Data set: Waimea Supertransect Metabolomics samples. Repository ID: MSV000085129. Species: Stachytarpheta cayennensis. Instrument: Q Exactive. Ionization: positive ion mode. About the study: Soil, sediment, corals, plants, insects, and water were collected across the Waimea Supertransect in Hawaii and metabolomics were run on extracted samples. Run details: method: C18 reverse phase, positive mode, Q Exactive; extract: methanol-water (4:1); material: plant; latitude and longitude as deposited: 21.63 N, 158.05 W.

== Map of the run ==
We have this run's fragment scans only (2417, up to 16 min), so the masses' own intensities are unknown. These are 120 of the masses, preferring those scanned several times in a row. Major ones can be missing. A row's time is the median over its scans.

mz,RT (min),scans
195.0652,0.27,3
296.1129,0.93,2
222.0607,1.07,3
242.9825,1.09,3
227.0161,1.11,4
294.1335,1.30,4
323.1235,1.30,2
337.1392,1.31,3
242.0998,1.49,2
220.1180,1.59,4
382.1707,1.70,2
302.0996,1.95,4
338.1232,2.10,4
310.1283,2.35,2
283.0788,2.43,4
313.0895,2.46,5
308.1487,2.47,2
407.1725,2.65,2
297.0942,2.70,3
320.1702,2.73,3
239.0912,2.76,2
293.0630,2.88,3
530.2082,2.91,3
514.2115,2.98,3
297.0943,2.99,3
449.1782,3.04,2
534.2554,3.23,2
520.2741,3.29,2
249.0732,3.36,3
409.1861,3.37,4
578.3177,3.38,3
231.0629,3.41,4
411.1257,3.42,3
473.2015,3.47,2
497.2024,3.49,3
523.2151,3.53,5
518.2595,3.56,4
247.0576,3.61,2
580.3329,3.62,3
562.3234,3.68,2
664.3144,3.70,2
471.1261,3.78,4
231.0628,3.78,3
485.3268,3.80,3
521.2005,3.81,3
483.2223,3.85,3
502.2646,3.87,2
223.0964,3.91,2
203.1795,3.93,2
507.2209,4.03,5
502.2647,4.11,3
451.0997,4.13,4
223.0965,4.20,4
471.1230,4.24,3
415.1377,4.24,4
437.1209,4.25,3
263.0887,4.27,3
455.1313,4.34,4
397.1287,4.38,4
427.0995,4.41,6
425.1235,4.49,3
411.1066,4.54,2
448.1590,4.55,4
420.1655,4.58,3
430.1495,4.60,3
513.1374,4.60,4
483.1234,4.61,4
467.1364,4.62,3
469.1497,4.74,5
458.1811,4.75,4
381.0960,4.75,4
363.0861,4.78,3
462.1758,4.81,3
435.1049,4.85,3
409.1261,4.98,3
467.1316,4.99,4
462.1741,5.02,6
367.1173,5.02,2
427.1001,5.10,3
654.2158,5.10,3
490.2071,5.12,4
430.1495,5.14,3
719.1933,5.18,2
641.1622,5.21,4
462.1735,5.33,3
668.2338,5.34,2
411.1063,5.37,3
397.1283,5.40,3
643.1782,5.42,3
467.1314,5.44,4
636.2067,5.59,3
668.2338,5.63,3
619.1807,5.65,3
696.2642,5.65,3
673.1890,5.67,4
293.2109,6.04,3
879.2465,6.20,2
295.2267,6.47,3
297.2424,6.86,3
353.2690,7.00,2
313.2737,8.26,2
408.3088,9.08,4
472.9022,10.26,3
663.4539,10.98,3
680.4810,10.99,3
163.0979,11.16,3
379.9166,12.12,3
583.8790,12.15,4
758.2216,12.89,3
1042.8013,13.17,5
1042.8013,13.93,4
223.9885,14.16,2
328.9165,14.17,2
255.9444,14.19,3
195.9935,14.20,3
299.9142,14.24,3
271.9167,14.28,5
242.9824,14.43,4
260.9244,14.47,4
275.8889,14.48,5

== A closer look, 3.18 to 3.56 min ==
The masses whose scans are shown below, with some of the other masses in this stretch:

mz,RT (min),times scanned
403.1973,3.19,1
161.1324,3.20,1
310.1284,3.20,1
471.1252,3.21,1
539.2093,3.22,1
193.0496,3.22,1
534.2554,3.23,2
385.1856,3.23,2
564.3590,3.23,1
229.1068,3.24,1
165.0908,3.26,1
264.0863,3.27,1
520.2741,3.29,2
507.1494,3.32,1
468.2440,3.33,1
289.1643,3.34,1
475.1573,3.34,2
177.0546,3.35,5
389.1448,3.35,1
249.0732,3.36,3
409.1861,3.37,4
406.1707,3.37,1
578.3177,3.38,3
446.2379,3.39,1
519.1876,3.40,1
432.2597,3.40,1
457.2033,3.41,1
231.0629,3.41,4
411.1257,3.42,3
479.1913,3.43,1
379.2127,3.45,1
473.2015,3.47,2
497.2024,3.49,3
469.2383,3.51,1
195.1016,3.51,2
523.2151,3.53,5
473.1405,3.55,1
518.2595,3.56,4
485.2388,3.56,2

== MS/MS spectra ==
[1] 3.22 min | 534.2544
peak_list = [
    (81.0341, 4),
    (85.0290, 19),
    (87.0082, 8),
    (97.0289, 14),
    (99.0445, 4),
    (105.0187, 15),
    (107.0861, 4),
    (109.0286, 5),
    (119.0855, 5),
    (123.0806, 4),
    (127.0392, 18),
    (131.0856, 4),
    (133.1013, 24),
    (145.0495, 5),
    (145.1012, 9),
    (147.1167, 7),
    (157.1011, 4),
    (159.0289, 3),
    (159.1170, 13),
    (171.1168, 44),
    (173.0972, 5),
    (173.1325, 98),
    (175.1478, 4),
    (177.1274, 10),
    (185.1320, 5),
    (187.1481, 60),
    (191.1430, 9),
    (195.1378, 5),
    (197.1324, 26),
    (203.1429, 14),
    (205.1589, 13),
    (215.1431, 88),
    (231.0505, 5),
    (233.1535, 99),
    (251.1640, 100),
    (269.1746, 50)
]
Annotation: C24H40NO12+; most likely C24H36O12 as [M+NH4]+. No structure assigned. (p = 0.99)

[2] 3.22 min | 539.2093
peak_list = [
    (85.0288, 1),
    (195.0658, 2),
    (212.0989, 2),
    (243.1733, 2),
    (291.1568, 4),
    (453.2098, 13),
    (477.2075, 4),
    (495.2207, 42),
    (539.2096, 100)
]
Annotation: Comes out with scan 1, and together they fit one molecule, C24H36O12, as [M+NH4]+ there and [M+Na]+ here. That would make the ion C24H36NaO12+.

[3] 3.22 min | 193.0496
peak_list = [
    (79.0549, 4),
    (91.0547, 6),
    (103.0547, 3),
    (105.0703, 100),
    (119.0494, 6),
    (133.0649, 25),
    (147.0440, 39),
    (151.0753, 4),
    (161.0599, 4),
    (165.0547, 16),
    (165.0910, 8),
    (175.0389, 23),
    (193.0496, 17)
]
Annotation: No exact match. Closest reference: 6-Methylcoumarin, Cc1ccc2oc(=O)ccc2c1 ([M+H]+ 161.0597), shifted by +31.9898 (+O2). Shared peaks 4, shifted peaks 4. Likely C10H8O4, observed as [M+H]+. The link is tentative.

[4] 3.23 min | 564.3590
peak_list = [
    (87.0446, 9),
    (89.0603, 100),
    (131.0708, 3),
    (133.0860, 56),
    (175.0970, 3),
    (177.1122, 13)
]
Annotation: Tentative: dodecaethylene glycol (C24H50O13, [M+NH4]+), OCCOCCOCCOCCOCCOCCOCCOCCOCCOCCOCCOCCO, or a close isomer.

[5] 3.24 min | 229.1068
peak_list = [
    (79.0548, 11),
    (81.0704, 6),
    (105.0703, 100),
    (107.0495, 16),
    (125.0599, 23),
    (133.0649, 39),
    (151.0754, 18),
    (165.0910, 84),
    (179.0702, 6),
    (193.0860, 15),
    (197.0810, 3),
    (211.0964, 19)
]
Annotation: C11H17O5+; most likely C11H16O5 as [M+H]+. No structure assigned. (p = 0.98).
Candidates for C11H16O5 [M+H]+, with the chance of each: COC(=O)C1C(O)CCC2C(C)OC(=O)C21: 0.08; COC(=O)C1COC(=O)C2C(C)C(O)CC12: 0.04; other: 0.88

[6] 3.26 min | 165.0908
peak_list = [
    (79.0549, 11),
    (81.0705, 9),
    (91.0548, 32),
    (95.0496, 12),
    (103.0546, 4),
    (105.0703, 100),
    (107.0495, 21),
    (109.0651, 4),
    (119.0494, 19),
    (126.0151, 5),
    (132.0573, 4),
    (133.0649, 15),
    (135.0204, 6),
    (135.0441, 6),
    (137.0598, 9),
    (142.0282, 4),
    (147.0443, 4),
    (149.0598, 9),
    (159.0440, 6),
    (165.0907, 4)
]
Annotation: Composition C10H13O2+; not identified further. (p = 1.00)

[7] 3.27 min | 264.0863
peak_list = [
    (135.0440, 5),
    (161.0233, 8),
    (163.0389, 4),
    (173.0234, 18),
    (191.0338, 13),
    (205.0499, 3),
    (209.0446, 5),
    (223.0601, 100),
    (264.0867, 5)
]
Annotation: Composition C13H14NO5+; not identified further. This ion alone may not settle the call. (p = 0.96)

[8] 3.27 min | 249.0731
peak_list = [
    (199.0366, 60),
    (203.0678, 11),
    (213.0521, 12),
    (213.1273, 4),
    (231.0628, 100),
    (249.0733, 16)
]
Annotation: Mass differences fit H2O to 231.0628, 2 H2O to 213.0521, CH2O2 to 203.0678. Tentatively Genipin, COC(=O)C1=COC(O)C2C(CO)=CCC12 (C11H14O5, [M+Na]+). (p = 0.58). Class: Prenol lipids.
Candidates for C11H14O5 [M+Na]+, with the chance of each: Genipin, COC(=O)C1=COC(O)C2C(CO)=CCC12: 0.58; COC(=O)C1=C2CCC(C)=C2C(O)OC1O: 0.07; other: 0.35

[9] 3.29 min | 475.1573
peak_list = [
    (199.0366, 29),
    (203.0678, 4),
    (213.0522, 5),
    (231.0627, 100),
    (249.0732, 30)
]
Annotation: Appears at about the same time as scan 8, and the two masses fit one molecule, C11H14O5, as [M+Na]+ there and [2M+Na]+ here. So this ion is probably C22H28NaO10+.

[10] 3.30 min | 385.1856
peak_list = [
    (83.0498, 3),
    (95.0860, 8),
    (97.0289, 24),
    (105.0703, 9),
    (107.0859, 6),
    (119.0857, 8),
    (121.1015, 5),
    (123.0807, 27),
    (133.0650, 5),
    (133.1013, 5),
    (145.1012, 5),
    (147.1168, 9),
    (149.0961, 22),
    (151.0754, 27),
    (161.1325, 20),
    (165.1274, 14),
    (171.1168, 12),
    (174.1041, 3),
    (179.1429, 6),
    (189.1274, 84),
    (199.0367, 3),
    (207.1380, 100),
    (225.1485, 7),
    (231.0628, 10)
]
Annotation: C19H29O8+; most likely C19H28O8 as [M+H]+. No structure assigned. (p = 0.75)

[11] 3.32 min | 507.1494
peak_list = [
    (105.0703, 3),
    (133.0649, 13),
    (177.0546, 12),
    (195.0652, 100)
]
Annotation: Tentative composition C24H27O12+. (p = 0.85)

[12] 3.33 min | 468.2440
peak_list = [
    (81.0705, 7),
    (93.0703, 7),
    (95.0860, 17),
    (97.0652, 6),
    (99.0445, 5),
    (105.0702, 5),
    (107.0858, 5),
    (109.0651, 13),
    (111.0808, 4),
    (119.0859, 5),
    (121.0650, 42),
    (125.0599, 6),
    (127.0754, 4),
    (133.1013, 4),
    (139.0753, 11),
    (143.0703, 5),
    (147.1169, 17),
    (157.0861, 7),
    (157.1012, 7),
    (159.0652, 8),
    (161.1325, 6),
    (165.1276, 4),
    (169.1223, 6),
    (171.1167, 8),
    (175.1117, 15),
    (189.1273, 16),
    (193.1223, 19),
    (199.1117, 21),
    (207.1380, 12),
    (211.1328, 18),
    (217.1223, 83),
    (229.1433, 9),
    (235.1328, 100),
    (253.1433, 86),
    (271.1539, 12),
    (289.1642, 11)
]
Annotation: C20H38NO11+; most likely C20H34O11 as [M+NH4]+. No structure assigned. (p = 0.99)

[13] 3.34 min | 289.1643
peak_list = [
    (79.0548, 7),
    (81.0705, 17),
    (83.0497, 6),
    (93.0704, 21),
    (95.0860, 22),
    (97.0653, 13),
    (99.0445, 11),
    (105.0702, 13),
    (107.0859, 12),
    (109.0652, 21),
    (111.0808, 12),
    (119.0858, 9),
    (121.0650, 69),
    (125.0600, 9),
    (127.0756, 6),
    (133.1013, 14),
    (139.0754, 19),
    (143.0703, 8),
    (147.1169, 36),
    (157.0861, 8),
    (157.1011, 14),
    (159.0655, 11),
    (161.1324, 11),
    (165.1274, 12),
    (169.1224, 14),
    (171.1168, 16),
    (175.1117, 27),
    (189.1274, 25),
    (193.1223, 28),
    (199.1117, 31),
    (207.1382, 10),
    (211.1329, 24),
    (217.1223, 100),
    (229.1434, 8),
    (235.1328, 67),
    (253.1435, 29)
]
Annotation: C14H25O6+; most likely C14H24O6 as [M+H]+. No structure assigned. (p = 0.99).
Candidates for C14H24O6 [M+H]+, with the chance of each: 3,10-dihydroxy-4,9-dimethyldodec-6-enedioic acid, CC(CC=CCC(C)C(O)CC(=O)O)C(O)CC(=O)O: 0.30; other: 0.70

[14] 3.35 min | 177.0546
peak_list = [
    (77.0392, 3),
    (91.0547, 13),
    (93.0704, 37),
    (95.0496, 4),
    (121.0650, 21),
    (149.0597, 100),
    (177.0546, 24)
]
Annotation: Composition C10H9O3+; not identified further. (p = 1.00) Class: Benzofurans.

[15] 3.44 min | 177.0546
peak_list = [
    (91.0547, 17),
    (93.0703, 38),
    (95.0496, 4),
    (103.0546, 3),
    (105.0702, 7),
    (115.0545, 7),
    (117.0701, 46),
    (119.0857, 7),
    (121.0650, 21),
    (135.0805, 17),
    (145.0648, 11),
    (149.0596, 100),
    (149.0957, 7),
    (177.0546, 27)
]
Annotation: Composition C10H9O3+; not identified further. (p = 1.00) Class: Benzofurans.

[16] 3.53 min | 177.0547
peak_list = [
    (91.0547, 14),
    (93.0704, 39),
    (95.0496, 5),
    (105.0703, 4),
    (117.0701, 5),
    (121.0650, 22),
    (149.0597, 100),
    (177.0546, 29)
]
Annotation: Composition C10H9O3+; not identified further. (p = 1.00) Class: Benzofurans.

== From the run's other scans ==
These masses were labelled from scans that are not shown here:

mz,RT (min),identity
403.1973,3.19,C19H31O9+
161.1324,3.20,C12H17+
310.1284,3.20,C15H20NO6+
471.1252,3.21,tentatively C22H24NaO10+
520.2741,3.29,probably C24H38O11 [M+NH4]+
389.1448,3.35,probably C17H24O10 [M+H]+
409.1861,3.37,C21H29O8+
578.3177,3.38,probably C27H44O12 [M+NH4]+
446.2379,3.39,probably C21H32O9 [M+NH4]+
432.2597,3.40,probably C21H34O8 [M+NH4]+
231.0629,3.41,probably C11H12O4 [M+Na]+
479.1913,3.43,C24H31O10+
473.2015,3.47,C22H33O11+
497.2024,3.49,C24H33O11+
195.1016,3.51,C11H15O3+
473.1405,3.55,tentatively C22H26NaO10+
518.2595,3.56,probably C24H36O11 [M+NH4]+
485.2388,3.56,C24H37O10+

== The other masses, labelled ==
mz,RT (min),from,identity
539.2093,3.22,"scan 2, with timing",probably [M+Na]+ of the molecule that gives 534.2554 (C24H36O12)
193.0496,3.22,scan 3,probably C10H8O4 [M+H]+
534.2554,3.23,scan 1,probably C24H36O12 [M+NH4]+
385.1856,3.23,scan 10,probably C19H28O8 [M+H]+
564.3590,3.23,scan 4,"tentatively dodecaethylene glycol or an isomer, C24H50O13 [M+NH4]+, usually a lab contaminant"
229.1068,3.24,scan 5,probably C11H16O5 [M+H]+
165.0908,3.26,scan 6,C10H13O2+
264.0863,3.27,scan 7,probably C13H14NO5+
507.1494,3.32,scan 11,tentatively C24H27O12+
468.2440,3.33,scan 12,probably C20H34O11 [M+NH4]+
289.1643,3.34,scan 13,probably C14H24O6 [M+H]+
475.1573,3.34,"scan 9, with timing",probably [2M+Na]+ of the molecule that gives 249.0732 (tentatively Genipin)
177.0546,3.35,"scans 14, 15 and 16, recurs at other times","C10H9O3+ (perhaps background, or a peak's tail)"
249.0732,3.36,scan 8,"tentatively Genipin, C11H14O5 [M+Na]+"
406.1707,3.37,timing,probably [M+NH4]+ of the molecule that gives 389.1448 (C17H24O10)
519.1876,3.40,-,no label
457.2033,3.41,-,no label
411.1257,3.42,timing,probably [M+Na]+ of the molecule that gives 389.1448 (C17H24O10)
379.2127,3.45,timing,probably [M+H-2H2O]+ of the molecule that gives 432.2597 (C21H34O8)
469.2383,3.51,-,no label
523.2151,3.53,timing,probably [M+Na]+ of the molecule that gives 518.2595 (C24H36O11)

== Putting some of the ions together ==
- At 3.23 min, 2 masses probably come from one molecule, C24H36O12: 534.2554 [M+NH4]+ and 539.2093 [M+Na]+.
- At 3.35 min, 3 masses probably come from one molecule, C17H24O10: 389.1448 [M+H]+, 411.1257 [M+Na]+ and 406.1707 [M+NH4]+.
- At 3.36 min, 2 masses probably come from one molecule, tentatively Genipin (C11H14O5): 249.0732 [M+Na]+ and 475.1573 [2M+Na]+.
- At 3.40 min, 2 masses probably come from one molecule, C21H34O8: 432.2597 [M+NH4]+ and 379.2127 [M+H-2H2O]+.
- At 3.56 min, 2 masses probably come from one molecule, C24H36O11: 518.2595 [M+NH4]+ and 523.2151 [M+Na]+.